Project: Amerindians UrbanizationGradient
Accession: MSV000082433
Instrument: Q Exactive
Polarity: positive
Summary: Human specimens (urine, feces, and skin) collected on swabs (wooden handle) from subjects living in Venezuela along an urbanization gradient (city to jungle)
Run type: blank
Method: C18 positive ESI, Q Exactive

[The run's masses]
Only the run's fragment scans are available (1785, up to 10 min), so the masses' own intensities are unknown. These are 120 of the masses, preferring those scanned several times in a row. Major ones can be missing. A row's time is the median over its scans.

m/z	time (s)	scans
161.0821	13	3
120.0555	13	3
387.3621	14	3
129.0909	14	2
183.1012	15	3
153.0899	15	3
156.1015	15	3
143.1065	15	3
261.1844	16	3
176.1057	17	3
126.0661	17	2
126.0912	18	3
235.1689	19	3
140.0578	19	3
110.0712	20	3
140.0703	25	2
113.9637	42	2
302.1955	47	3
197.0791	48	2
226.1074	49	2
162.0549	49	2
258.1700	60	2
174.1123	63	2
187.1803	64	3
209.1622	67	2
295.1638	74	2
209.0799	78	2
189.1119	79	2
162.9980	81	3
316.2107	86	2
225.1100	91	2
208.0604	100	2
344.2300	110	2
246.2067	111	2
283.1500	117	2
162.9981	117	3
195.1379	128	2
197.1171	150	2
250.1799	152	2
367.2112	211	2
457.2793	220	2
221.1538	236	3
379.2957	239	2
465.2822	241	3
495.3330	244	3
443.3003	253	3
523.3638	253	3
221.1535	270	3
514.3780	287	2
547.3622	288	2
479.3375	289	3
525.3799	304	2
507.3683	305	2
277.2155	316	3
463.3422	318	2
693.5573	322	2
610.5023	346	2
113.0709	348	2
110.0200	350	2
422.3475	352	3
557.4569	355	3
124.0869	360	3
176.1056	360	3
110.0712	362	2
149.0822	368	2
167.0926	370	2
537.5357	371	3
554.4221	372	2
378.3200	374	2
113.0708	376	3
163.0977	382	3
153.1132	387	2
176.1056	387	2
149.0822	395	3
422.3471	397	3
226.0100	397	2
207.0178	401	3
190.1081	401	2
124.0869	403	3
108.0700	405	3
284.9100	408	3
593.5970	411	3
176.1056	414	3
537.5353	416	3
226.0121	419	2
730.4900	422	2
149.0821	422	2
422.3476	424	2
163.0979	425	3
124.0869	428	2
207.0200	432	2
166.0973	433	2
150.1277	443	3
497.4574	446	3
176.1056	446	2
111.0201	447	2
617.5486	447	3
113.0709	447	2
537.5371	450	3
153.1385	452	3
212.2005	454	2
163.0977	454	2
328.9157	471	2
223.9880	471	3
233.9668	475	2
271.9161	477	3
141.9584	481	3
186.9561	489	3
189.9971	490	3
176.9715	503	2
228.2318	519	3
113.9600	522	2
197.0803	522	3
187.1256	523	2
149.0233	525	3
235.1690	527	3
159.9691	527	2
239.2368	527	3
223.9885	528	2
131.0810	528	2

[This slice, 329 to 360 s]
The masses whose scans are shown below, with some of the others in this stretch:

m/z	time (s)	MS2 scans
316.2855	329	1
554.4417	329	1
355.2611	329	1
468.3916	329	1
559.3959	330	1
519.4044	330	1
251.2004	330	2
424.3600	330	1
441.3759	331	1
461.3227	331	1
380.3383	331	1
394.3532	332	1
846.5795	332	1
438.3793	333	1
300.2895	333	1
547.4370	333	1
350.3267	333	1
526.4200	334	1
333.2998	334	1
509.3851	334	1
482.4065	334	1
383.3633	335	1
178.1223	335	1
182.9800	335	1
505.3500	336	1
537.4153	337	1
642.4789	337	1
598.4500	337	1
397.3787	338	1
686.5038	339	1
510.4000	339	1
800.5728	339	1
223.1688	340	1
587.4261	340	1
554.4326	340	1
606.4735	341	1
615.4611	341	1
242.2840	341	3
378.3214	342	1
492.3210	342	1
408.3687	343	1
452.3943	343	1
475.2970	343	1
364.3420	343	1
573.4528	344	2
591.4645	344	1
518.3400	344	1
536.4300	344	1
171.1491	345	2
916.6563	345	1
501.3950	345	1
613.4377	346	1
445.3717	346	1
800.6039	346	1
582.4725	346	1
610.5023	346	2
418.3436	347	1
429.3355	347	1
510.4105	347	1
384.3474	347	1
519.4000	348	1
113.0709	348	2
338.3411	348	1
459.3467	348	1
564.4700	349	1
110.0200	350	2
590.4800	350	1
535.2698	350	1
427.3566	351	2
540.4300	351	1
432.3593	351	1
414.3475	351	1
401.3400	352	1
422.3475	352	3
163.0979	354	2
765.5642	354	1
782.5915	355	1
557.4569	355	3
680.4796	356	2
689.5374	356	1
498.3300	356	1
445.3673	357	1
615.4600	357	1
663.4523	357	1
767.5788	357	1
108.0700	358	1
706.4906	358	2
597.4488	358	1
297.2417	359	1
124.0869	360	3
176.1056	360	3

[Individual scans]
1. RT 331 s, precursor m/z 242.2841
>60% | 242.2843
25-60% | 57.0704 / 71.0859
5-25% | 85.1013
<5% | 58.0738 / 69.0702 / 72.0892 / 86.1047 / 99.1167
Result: The ion is C16H36N+.
Fragment ions: 57.0704 C4H9+; 71.0859 C5H11+; 85.1013 C6H13+; 242.2843 precursor

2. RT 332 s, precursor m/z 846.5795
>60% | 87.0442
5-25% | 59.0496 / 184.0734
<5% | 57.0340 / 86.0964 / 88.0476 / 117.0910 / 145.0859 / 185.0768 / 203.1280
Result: Low-mass fragments fit 87.0442 C4H7O2+, 59.0496 C3H7O+.

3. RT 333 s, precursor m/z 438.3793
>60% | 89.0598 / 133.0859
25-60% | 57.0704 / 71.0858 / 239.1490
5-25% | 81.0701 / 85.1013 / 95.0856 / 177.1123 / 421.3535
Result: Likely formula C23H48O6 ([M+NH4]+, ion C23H52NO6+). Class: Organooxygen compounds.
Chance of each structure for C23H48O6 [M+NH4]+: 2-[2-[2-[2-(2-tridecoxyethoxy)ethoxy]ethoxy]ethoxy]ethanol, CCCCCCCCCCCCCOCCOCCOCCOCCOCCO 13%; CCCCCCCCCCCC(C)OCCOCCOCCOCCOCCO (in silico) 8%; CCCCCCCC(CCCCC)OCCOCCOCCOCCOCCO 3%; none of these 76%
Fragment ions: 57.0704 C4H9+; 71.0858 C5H11+; 81.0701 C6H9+; 85.1013 C6H13+; 95.0856 C7H11+; 239.1490 C10H23O6+; 421.3535 C23H49O6+ loss of NH3

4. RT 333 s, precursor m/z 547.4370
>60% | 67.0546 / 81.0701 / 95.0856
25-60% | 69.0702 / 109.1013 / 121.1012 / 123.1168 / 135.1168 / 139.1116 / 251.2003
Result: Best ion formula, uncertain: C34H59O5+.
Fragment ions: 67.0546 C5H7+; 69.0702 C5H9+; 81.0701 C6H9+; 95.0856 C7H11+; 109.1013 C8H13+; 121.1012 C9H13+; 123.1168 C9H15+; 135.1168 C10H15+; 139.1116 C9H15O+; 251.2003 C16H27O2+

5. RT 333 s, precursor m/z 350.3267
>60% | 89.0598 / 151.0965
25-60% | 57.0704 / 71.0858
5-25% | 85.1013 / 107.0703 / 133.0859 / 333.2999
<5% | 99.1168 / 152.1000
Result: Tentatively 2-[2-(2-tridecoxyethoxy)ethoxy]ethanol, CCCCCCCCCCCCCOCCOCCOCCO or a related isomer (C19H40O4, [M+NH4]+). Class: Organooxygen compounds.
Fragment ions: 57.0704 C4H9+; 71.0858 C5H11+; 85.1013 C6H13+; 107.0703 C4H11O3+; 151.0965 C6H15O4+; 333.2999 C19H41O4+ loss of NH3

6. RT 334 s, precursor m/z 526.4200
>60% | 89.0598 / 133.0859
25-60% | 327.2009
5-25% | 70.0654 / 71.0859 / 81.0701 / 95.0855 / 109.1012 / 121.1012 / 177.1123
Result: Low-mass fragments fit 121.1012 C9H13+, 109.1012 C8H13+, 95.0855 C7H11+, 89.0598 C4H9O2+, 81.0701 C6H9+, 71.0859 C5H11+, 70.0654 C4H8N+.

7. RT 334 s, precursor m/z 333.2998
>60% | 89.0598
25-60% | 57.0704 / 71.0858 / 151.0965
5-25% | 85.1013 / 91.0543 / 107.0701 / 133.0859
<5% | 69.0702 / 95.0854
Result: Comes out with scan 5, and the two masses fit one molecule, C19H40O4, as [M+NH4]+ there and [M+H]+ here. Tentatively 2-[2-(2-tridecoxyethoxy)ethoxy]ethanol, CCCCCCCCCCCCCOCCOCCOCCO or a related isomer (C19H40O4, [M+H]+). Class: Organooxygen compounds.
Fragment ions: 57.0704 C4H9+; 71.0858 C5H11+; 85.1013 C6H13+; 91.0543 C7H7+; 107.0701 C4H11O3+; 151.0965 C6H15O4+

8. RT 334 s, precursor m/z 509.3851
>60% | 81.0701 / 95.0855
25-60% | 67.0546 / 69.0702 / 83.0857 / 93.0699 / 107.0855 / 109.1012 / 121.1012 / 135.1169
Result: Likely formula C30H52O6 ([M+H]+, ion C30H53O6+).
Fragment ions: 67.0546 C5H7+; 69.0702 C5H9+; 81.0701 C6H9+; 83.0857 C6H11+; 93.0699 C7H9+; 95.0855 C7H11+; 107.0855 C8H11+; 109.1012 C8H13+; 121.1012 C9H13+; 135.1169 C10H15+

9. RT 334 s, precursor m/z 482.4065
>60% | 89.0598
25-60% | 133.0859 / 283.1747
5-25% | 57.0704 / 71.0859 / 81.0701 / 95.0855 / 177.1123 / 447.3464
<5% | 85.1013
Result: Likely formula C25H52O7 ([M+NH4]+, ion C25H56NO7+).
Chance of each structure for C25H52O7 [M+NH4]+: CCCCCCCCCCCCCOCCOCCOCCOCCOCCOCCO 13%; CCCCCCCCCCCC(C)OCCOCCOCCOCCOCCOCCO (in silico) 7%; none of these 80%
Fragment ions: 57.0704 C4H9+; 71.0859 C5H11+; 81.0701 C6H9+; 85.1013 C6H13+; 95.0855 C7H11+; 283.1747 C12H27O7+

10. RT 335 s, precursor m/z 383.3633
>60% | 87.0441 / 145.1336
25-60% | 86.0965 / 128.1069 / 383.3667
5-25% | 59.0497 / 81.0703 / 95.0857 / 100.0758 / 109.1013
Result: Likely formula C23H46N2O2 ([M+H]+, ion C23H47N2O2+).
Chance of each structure for C23H46N2O2 [M+H]+: CCCCCCCCCCCCCCCC(=O)NCCCCCNC(C)=O (in silico) 19%; none of these 81%
Fragment ions: 59.0497 C3H7O+; 81.0703 C6H9+; 86.0965 C5H12N+; 87.0441 C4H7O2+; 95.0857 C7H11+; 100.0758 C5H10NO+; 109.1013 C8H13+; 128.1069 C7H14NO+; 145.1336 C7H17N2O+; 383.3667 precursor

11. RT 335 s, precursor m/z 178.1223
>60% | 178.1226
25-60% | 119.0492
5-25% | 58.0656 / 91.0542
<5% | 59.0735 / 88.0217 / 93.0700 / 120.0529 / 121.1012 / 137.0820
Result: The ion is C11H16NO+. Class: Benzene and substituted derivatives.
Chance of each structure for C11H16NO [M]+: (3-formylphenyl)methyl-trimethylazanium, C[N+](C)(C)Cc1cccc(C=O)c1 31%; (2-formylphenyl)methyl-trimethylazanium, C[N+](C)(C)Cc1ccccc1C=O 27%; trimethyl(phenacyl)azanium, C[N+](C)(C)CC(=O)c1ccccc1 16%; (4-formylphenyl)methyl-trimethylazanium, C[N+](C)(C)Cc1ccc(C=O)cc1 4%; none of these 22%
Fragment ions: 58.0656 C3H8N+; 91.0542 C7H7+ loss of C4H9NO; 119.0492 C8H7O+ loss of C3H9N; 178.1226 precursor

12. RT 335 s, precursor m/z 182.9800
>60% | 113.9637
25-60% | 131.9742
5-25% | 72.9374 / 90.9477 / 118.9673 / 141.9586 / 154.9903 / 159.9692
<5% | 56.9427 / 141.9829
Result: Likely inorganic or metal-containing ion.

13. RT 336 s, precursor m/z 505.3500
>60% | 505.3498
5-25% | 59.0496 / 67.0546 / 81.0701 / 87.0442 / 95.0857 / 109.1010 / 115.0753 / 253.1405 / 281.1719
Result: Low-mass fragments fit 109.1010 C8H13+, 95.0857 C7H11+, 87.0442 C4H7O2+, 81.0701 C6H9+, 67.0546 C5H7+, 59.0496 C3H7O+.

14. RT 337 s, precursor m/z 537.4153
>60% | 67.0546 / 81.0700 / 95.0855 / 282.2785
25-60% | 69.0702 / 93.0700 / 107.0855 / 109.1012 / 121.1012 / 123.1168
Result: Formula candidates: C33H53N4O2+ 0.12. Low-mass fragments fit 123.1168 C9H15+, 121.1012 C9H13+, 109.1012 C8H13+, 107.0855 C8H11+, 95.0855 C7H11+, 93.0700 C7H9+, 81.0700 C6H9+, 69.0702 C5H9+, 67.0546 C5H7+.

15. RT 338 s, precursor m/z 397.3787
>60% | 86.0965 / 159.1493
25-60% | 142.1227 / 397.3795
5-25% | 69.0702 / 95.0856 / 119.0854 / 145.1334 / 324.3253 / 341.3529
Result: Likely formula C24H48N2O2 ([M+H]+, ion C24H49N2O2+).
Chance of each structure for C24H48N2O2 [M+H]+: CCCCCCCCCCCCCCCC(=O)NCCCCCNC(=O)CC (in silico) 13%; none of these 87%
Fragment ions: 69.0702 C5H9+; 86.0965 C5H12N+; 95.0856 C7H11+; 119.0854 C9H11+; 142.1227 C8H16NO+; 145.1334 C7H17N2O+; 159.1493 C8H19N2O+; 324.3253 C21H42NO+ loss of C3H7NO; 341.3529 C21H45N2O+ loss of C3H4O; 397.3795 precursor

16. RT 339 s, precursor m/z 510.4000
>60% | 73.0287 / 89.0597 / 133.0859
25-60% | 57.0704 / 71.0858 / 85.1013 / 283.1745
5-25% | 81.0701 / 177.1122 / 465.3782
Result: Likely formula C26H52O8 ([M+NH4]+, ion C26H56NO8+).
Chance of each structure for C26H52O8 [M+NH4]+: CCCCCCCCCCCCCC(=O)OCCOCCOCCOCCOCCOCCO 35%; CCCCCCCCCCCCCOCCOCCOCCOCCOCCOCCC(=O)O 6%; none of these 59%
Fragment ions: 57.0704 C4H9+; 71.0858 C5H11+; 73.0287 C3H5O2+; 81.0701 C6H9+; 85.1013 C6H13+; 89.0597 C4H9O2+; 133.0859 C6H13O3+; 177.1122 C8H17O4+; 283.1745 C12H27O7+; 465.3782 C25H53O7+ loss of CH3NO

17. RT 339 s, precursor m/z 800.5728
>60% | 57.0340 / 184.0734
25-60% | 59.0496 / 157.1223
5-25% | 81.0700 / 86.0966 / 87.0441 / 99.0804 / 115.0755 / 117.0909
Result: Low-mass fragments fit 87.0441 C4H7O2+, 86.0966 C5H12N+, 81.0700 C6H9+, 59.0496 C3H7O+, 57.0340 C3H5O+.

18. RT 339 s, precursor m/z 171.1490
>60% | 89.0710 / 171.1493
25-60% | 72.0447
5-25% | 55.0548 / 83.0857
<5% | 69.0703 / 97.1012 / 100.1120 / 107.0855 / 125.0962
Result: Likely formula C9H18N2O ([M+H]+, ion C9H19N2O+).
Chance of each structure for C9H18N2O [M+H]+: 3-Cyclohexyl-1,1-dimethylurea, CN(C)C(=O)NC1CCCCC1 28%; none of these 72%
Fragment ions: 55.0548 C4H7+; 72.0447 C3H6NO+ loss of C6H13N; 83.0857 C6H11+ loss of C3H8N2O; 89.0710 C3H9N2O+ loss of C6H10; 97.1012 C7H13+ loss of C2H6N2O; 171.1493 precursor

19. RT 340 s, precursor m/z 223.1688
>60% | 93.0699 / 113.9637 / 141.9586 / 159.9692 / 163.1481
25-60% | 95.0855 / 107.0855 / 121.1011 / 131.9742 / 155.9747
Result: Best ion formula, uncertain: C14H23O2+.
Fragment ions: 93.0699 C7H9+; 95.0855 C7H11+; 107.0855 C8H11+; 121.1011 C9H13+; 163.1481 C12H19+ loss of C2H4O2

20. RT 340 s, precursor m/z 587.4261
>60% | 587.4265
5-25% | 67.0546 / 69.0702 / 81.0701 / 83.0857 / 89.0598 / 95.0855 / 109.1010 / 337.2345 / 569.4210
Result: Formula candidates: C31H59N2O8+ 0.31. Low-mass fragments fit 109.1010 C8H13+, 95.0855 C7H11+, 89.0598 C4H9O2+, 83.0857 C6H11+, 81.0701 C6H9+, 69.0702 C5H9+, 67.0546 C5H7+.

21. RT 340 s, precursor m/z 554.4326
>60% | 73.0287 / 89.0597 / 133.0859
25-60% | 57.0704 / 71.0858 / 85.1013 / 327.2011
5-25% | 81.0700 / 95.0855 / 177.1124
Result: Best ion formula, uncertain: C29H61O9+. What was isolated is the M+1 isotope of that ion.

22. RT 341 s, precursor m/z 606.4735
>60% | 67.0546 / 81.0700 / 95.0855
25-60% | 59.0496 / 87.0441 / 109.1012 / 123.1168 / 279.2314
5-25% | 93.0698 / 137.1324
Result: Low-mass fragments fit 137.1324 C10H17+, 123.1168 C9H15+, 109.1012 C8H13+, 95.0855 C7H11+, 93.0698 C7H9+, 87.0441 C4H7O2+, 81.0700 C6H9+, 67.0546 C5H7+, 59.0496 C3H7O+.

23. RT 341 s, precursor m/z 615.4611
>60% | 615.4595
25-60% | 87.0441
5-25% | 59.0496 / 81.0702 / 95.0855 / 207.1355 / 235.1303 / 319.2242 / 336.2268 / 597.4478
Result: Likely formula C36H64O6 ([M+Na]+, ion C36H64NaO6+).
Fragment ions: 59.0496 C3H7O+; 81.0702 C6H9+; 87.0441 C4H7O2+; 95.0855 C7H11+; 207.1355 C11H20NaO2+; 235.1303 C12H20NaO3+; 319.2242 C18H32NaO3+; 597.4478 C36H62NaO5+ loss of H2O; 615.4595 precursor

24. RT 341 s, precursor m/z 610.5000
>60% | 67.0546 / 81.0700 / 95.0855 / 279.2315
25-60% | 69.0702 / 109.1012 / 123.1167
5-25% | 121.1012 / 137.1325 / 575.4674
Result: Tentatively the lipid FA 36:4;O4 (C36H64O6, [M+NH4]+).
Fragment ions: 67.0546 C5H7+; 69.0702 C5H9+; 81.0700 C6H9+; 95.0855 C7H11+; 109.1012 C8H13+; 121.1012 C9H13+; 123.1167 C9H15+; 137.1325 C10H17+; 279.2315 C18H31O2+; 575.4674 C36H63O5+ loss of H2O + NH3

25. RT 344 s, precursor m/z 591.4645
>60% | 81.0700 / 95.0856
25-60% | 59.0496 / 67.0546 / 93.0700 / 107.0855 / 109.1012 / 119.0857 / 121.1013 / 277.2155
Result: The ion is C36H63O6+.
Fragment ions: 59.0496 C3H7O+; 67.0546 C5H7+; 81.0700 C6H9+; 93.0700 C7H9+; 95.0856 C7H11+; 107.0855 C8H11+; 109.1012 C8H13+; 119.0857 C9H11+; 121.1013 C9H13+; 277.2155 C18H29O2+

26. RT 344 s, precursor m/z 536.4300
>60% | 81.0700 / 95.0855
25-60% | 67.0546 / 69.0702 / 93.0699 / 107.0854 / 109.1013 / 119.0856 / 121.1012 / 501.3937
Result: Formula only (level 4): ion C32H58NO5+; adduct uncertain.
Fragment ions: 67.0546 C5H7+; 69.0702 C5H9+; 81.0700 C6H9+; 93.0699 C7H9+; 95.0855 C7H11+; 107.0854 C8H11+; 109.1013 C8H13+; 119.0856 C9H11+; 121.1012 C9H13+; 501.3937 C32H53O4+ loss of H2O + NH3

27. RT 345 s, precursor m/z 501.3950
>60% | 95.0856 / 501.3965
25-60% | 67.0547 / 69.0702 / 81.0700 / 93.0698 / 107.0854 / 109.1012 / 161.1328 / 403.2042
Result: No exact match. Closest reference: Panaxatriol, CC1(C)CCCC(C)(C2CCC3(C)C2C(O)CC2C4(C)CCC(O)C(C)(C)C4C(O)CC23C)O1 ([M+H-H2O]+ 459.3833), shifted by +42.0106 (+C2H2O). That gives C32H53O4+. The formula is firmer than the structure.
Fragment ions: 67.0547 C5H7+; 69.0702 C5H9+; 81.0700 C6H9+; 93.0698 C7H9+; 95.0856 C7H11+; 107.0854 C8H11+; 109.1012 C8H13+; 161.1328 C12H17+; 501.3965 precursor

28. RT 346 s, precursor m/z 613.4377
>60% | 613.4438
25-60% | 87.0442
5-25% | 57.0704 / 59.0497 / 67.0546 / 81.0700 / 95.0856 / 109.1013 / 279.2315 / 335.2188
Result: Low-mass fragments fit 109.1013 C8H13+, 95.0856 C7H11+, 87.0442 C4H7O2+, 81.0700 C6H9+, 67.0546 C5H7+, 59.0497 C3H7O+, 57.0704 C4H9+.

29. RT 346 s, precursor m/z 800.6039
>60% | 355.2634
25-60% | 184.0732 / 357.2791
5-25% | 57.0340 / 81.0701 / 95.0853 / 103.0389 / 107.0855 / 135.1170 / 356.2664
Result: Low-mass fragments fit 135.1170 C10H15+, 107.0855 C8H11+, 103.0389 C4H7O3+, 95.0853 C7H11+, 81.0701 C6H9+, 57.0340 C3H5O+.

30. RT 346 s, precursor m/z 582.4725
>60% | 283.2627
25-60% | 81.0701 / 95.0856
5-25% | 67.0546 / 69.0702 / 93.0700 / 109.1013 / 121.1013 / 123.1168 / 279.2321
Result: Likely formula C34H60O6 ([M+NH4]+, ion C34H64NO6+).
Fragment ions: 67.0546 C5H7+; 69.0702 C5H9+; 81.0701 C6H9+; 93.0700 C7H9+; 95.0856 C7H11+; 109.1013 C8H13+; 121.1013 C9H13+; 123.1168 C9H15+; 279.2321 C18H31O2+; 283.2627 C18H35O2+

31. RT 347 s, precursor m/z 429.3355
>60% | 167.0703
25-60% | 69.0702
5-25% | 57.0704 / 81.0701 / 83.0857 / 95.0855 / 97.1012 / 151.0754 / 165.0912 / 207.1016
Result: The ion is C28H45O3+.
Fragment ions: 57.0704 C4H9+; 69.0702 C5H9+; 81.0701 C6H9+; 83.0857 C6H11+; 95.0855 C7H11+; 97.1012 C7H13+; 151.0754 C9H11O2+; 165.0912 C10H13O2+; 167.0703 C9H11O3+; 207.1016 C12H15O3+

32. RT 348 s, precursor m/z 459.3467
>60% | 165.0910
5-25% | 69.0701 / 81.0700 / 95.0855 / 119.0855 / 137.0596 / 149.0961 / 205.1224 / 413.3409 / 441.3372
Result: The ion is C29H47O4+. Class: Prenol lipids.
Fragment ions: 69.0701 C5H9+; 81.0700 C6H9+; 95.0855 C7H11+; 119.0855 C9H11+; 137.0596 C8H9O2+; 149.0961 C10H13O+; 165.0910 C10H13O2+; 205.1224 C13H17O2+; 413.3409 C28H45O2+ loss of CH2O2; 441.3372 C29H45O3+ loss of H2O

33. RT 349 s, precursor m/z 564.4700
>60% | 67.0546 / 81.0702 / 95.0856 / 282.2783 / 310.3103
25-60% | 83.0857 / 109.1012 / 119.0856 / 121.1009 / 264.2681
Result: Low-mass fragments fit 121.1009 C9H13+, 119.0856 C9H11+, 109.1012 C8H13+, 95.0856 C7H11+, 83.0857 C6H11+, 81.0702 C6H9+, 67.0546 C5H7+.

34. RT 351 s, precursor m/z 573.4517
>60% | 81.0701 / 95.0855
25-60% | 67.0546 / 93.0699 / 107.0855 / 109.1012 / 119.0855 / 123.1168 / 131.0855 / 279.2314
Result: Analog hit: 4,5,9,9,13,20,20-heptamethyl-24-oxahexacyclo[17.3.2.0<1,18>.0<4,17>.0<5,14>.0< 8,13>]tetracos-10-yl acetate | CC(=O)OC1CCC2(C)C(CCC3(C)C2CCC2C4C5OCC4(CCC5(C)C)CCC23C)C1(C)C | [M+H]+ | delta +88.0524 | +C4H8O2. Ion C36H61O5+, neutral C36H60O5. The formula is firmer than the structure.
Fragment ions: 67.0546 C5H7+; 81.0701 C6H9+; 93.0699 C7H9+; 95.0855 C7H11+; 107.0855 C8H11+; 109.1012 C8H13+; 119.0855 C9H11+; 123.1168 C9H15+; 131.0855 C10H11+; 279.2314 C18H31O2+

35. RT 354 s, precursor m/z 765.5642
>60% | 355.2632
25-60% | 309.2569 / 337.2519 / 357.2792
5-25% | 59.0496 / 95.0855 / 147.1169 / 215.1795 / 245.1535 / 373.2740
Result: Best ion formula, uncertain: C48H77O7+.
Chance of each structure for C48H76O7 [M+H]+: CC(CCC(=O)OC1CCC2(C)C(CCC3C2CC(O)C2(C)C(C(C)CCC(=O)O)CCC32)C1)C1CCC2C3CCC4CC(O)CCC4(C)C3CC(=O)C12C 29%; CC(CCC(=O)O)C1CCC2C3C(O)CC4CC(OC(=O)CCC(C)C5CCC6C7CCC8CC(O)CCC8(C)C7CC(=O)C56C)CCC4(C)C3CCC12C (in silico) 4%; none of these 67%
Fragment ions: 59.0496 C3H7O+; 95.0855 C7H11+; 147.1169 C11H15+; 215.1795 C16H23+; 245.1535 C16H21O2+; 309.2569 C23H33+; 337.2519 C24H33O+; 355.2632 C24H35O2+; 357.2792 C24H37O2+; 373.2740 C24H37O3+

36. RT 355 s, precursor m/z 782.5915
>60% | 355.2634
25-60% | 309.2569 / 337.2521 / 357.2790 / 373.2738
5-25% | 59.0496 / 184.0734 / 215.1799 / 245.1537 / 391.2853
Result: Likely formula C48H76O7 ([M+NH4]+, ion C48H80NO7+).
Chance of each structure for C48H76O7 [M+NH4]+: CC(CCC(=O)OC1CCC2(C)C(CCC3C2CC(O)C2(C)C(C(C)CCC(=O)O)CCC32)C1)C1CCC2C3CCC4CC(O)CCC4(C)C3CC(=O)C12C 35%; CC(CCC(=O)OC1CCC2(C)C(C1)CC(O)C1C2CCC2(C)C(C(C)CCC(=O)O)CCC12)C1CCC2C3C(=O)CC4CC(O)CCC4(C)C3CCC12C 6%; none of these 59%
Fragment ions: 59.0496 C3H7O+; 215.1799 C16H23+; 245.1537 C16H21O2+; 309.2569 C23H33+; 337.2521 C24H33O+; 355.2634 C24H35O2+; 357.2790 C24H37O2+; 373.2738 C24H37O3+; 391.2853 C24H39O4+

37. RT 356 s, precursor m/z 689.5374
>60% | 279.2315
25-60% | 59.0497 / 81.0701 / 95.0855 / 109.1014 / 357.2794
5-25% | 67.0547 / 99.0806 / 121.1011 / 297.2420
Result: Low-mass fragments fit 121.1011 C9H13+, 109.1014 C8H13+, 95.0855 C7H11+, 81.0701 C6H9+, 67.0547 C5H7+, 59.0497 C3H7O+.

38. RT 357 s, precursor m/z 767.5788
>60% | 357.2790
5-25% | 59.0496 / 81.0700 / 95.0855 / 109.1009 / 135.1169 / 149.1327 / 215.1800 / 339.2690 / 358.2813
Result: Tentatively CC(CCC(=O)OC1CCC2(C)C(CCC3C2CC(O)C2(C)C(C(C)CCC(=O)O)CCC32)C1)C1CCC2C3CCC4CC(O)CCC4(C)C3CC(O)C12C or a related isomer (C48H78O7, [M+H]+). Class: Steroids and steroid derivatives.
Fragment ions: 59.0496 C3H7O+; 81.0700 C6H9+; 95.0855 C7H11+; 109.1009 C8H13+; 135.1169 C10H15+; 149.1327 C11H17+; 215.1800 C16H23+; 339.2690 C24H35O+; 357.2790 C24H37O2+

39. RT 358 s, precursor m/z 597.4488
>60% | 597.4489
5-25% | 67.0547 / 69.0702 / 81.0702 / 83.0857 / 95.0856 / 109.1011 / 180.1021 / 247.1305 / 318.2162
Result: Best ion formula, uncertain: C38H61O5+. Another ion of the same compound would help confirm this.
Fragment ions: 67.0547 C5H7+; 69.0702 C5H9+; 81.0702 C6H9+; 83.0857 C6H11+; 95.0856 C7H11+; 109.1011 C8H13+; 597.4489 precursor

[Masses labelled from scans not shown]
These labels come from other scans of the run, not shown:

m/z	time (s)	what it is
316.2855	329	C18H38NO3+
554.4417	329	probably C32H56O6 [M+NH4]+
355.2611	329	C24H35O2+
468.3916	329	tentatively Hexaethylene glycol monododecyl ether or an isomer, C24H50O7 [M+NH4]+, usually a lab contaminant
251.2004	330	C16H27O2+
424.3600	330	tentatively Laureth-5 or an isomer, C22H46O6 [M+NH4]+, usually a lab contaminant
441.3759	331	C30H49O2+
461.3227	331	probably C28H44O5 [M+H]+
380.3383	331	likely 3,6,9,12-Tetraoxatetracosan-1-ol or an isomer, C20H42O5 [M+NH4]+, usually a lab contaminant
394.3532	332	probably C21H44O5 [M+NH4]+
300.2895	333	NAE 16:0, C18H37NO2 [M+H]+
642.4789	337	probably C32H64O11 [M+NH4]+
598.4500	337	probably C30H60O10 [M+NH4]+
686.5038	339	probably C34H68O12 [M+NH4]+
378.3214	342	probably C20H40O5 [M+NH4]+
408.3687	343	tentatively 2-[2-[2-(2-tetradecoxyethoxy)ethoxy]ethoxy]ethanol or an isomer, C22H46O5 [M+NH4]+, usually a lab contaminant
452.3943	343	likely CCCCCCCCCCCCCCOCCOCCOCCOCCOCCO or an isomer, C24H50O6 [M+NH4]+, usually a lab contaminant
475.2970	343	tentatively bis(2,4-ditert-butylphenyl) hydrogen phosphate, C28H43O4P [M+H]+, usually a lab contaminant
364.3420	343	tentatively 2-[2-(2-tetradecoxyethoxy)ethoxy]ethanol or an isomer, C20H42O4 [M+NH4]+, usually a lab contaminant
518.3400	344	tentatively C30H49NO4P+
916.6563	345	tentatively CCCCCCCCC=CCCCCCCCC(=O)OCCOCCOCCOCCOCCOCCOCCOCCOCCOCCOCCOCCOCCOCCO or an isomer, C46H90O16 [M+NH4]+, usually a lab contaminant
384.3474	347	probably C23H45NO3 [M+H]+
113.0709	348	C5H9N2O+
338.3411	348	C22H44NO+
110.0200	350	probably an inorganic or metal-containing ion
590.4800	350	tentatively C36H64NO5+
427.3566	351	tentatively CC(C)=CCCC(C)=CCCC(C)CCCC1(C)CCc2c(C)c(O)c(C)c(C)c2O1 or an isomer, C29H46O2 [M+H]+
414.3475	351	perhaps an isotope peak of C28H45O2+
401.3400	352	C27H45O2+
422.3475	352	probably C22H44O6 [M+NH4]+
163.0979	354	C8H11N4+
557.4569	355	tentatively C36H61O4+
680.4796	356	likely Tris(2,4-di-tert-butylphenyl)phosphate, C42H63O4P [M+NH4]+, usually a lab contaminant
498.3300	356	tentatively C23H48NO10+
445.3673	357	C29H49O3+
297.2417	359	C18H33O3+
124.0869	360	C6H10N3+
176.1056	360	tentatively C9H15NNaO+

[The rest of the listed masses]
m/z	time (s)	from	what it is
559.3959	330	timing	probably [M+Na]+ of the molecule that gives 554.4417 (C32H56O6)
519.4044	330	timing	probably [M+H-H2O]+ of the molecule that gives 554.4417 (C32H56O6)
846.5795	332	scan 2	unassigned
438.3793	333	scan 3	probably C23H48O6 [M+NH4]+
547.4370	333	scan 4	tentatively C34H59O5+
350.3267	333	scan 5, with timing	probably [M+NH4]+ of the molecule that gives 333.2998 (tentatively 2-[2-(2-tridecoxyethoxy)ethoxy]ethanol or an isomer), usually a lab contaminant
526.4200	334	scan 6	unassigned
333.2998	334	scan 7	tentatively 2-[2-(2-tridecoxyethoxy)ethoxy]ethanol or an isomer, C19H40O4 [M+H]+, usually a lab contaminant
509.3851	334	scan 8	probably C30H52O6 [M+H]+
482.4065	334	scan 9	probably C25H52O7 [M+NH4]+
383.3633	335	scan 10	probably C23H46N2O2 [M+H]+
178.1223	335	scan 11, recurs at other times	C11H16NO+ (perhaps background, or a peak's tail)
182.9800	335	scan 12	probably an inorganic or metal-containing ion
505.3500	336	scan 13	unassigned
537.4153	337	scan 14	unassigned
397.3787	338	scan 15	probably C24H48N2O2 [M+H]+
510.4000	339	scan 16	probably C26H52O8 [M+NH4]+
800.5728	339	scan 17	unassigned
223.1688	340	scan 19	tentatively C14H23O2+
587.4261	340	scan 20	unassigned
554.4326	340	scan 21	perhaps an isotope peak of C29H61O9+
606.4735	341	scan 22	unassigned
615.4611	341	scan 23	probably C36H64O6 [M+Na]+
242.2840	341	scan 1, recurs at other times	C16H36N+ (perhaps background, or a peak's tail)
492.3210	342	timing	probably [M+NH4]+ of the molecule that gives 475.2970 (C28H43O4P), usually a lab contaminant
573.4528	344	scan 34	probably C36H60O5 [M+H]+
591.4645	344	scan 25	C36H63O6+
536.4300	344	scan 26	C32H58NO5+
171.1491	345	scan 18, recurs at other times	probably C9H18N2O [M+H]+ (perhaps background, or a peak's tail)
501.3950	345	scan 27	C32H53O4+
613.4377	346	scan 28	unassigned
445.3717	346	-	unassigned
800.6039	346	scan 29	unassigned
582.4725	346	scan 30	probably C34H60O6 [M+NH4]+
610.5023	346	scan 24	tentatively FA 36:4;O4, C36H64O6 [M+NH4]+
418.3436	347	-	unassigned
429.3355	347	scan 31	C28H45O3+
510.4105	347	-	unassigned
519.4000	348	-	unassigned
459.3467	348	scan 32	C29H47O4+
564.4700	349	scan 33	unassigned
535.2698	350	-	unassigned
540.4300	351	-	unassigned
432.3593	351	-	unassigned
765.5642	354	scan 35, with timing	probably [M+H]+ of the molecule that gives 782.5915 (C48H76O7)
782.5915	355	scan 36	probably C48H76O7 [M+NH4]+
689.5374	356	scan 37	unassigned
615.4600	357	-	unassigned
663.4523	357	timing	probably [M+H]+ of the molecule that gives 680.4796 (likely Tris(2,4-di-tert-butylphenyl)phosphate), usually a lab contaminant
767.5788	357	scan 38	tentatively CC(CCC(=O)OC1CCC2(C)C(CCC3C2CC(O)C2(C)C(C(C)CCC(=O)O)CCC32)C1)C1CCC2C3CCC4CC(O)CCC4(C)C3CC(O)C12C or an isomer, C48H78O7 [M+H]+
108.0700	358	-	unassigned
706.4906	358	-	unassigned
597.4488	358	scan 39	tentatively C38H61O5+

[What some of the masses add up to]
- At 329 s, 3 masses probably come from one molecule, C32H56O6: 554.4417 [M+NH4]+, 559.3959 [M+Na]+ and 519.4044 [M+H-H2O]+.
- At 334 s, 2 masses probably come from one molecule, tentatively 2-[2-(2-tridecoxyethoxy)ethoxy]ethanol or an isomer (C19H40O4), usually a lab contaminant: 333.2998 [M+H]+ and 350.3267 [M+NH4]+.
- At 343 s, 2 masses probably come from one molecule, tentatively bis(2,4-ditert-butylphenyl) hydrogen phosphate (C28H43O4P), usually a lab contaminant: 475.2970 [M+H]+ and 492.3210 [M+NH4]+.
- At 355 s, 2 masses probably come from one molecule, C48H76O7: 782.5915 [M+NH4]+ and 765.5642 [M+H]+.
- At 356 s, 2 masses probably come from one molecule, likely Tris(2,4-di-tert-butylphenyl)phosphate (C42H63O4P), usually a lab contaminant: 680.4796 [M+NH4]+ and 663.4523 [M+H]+.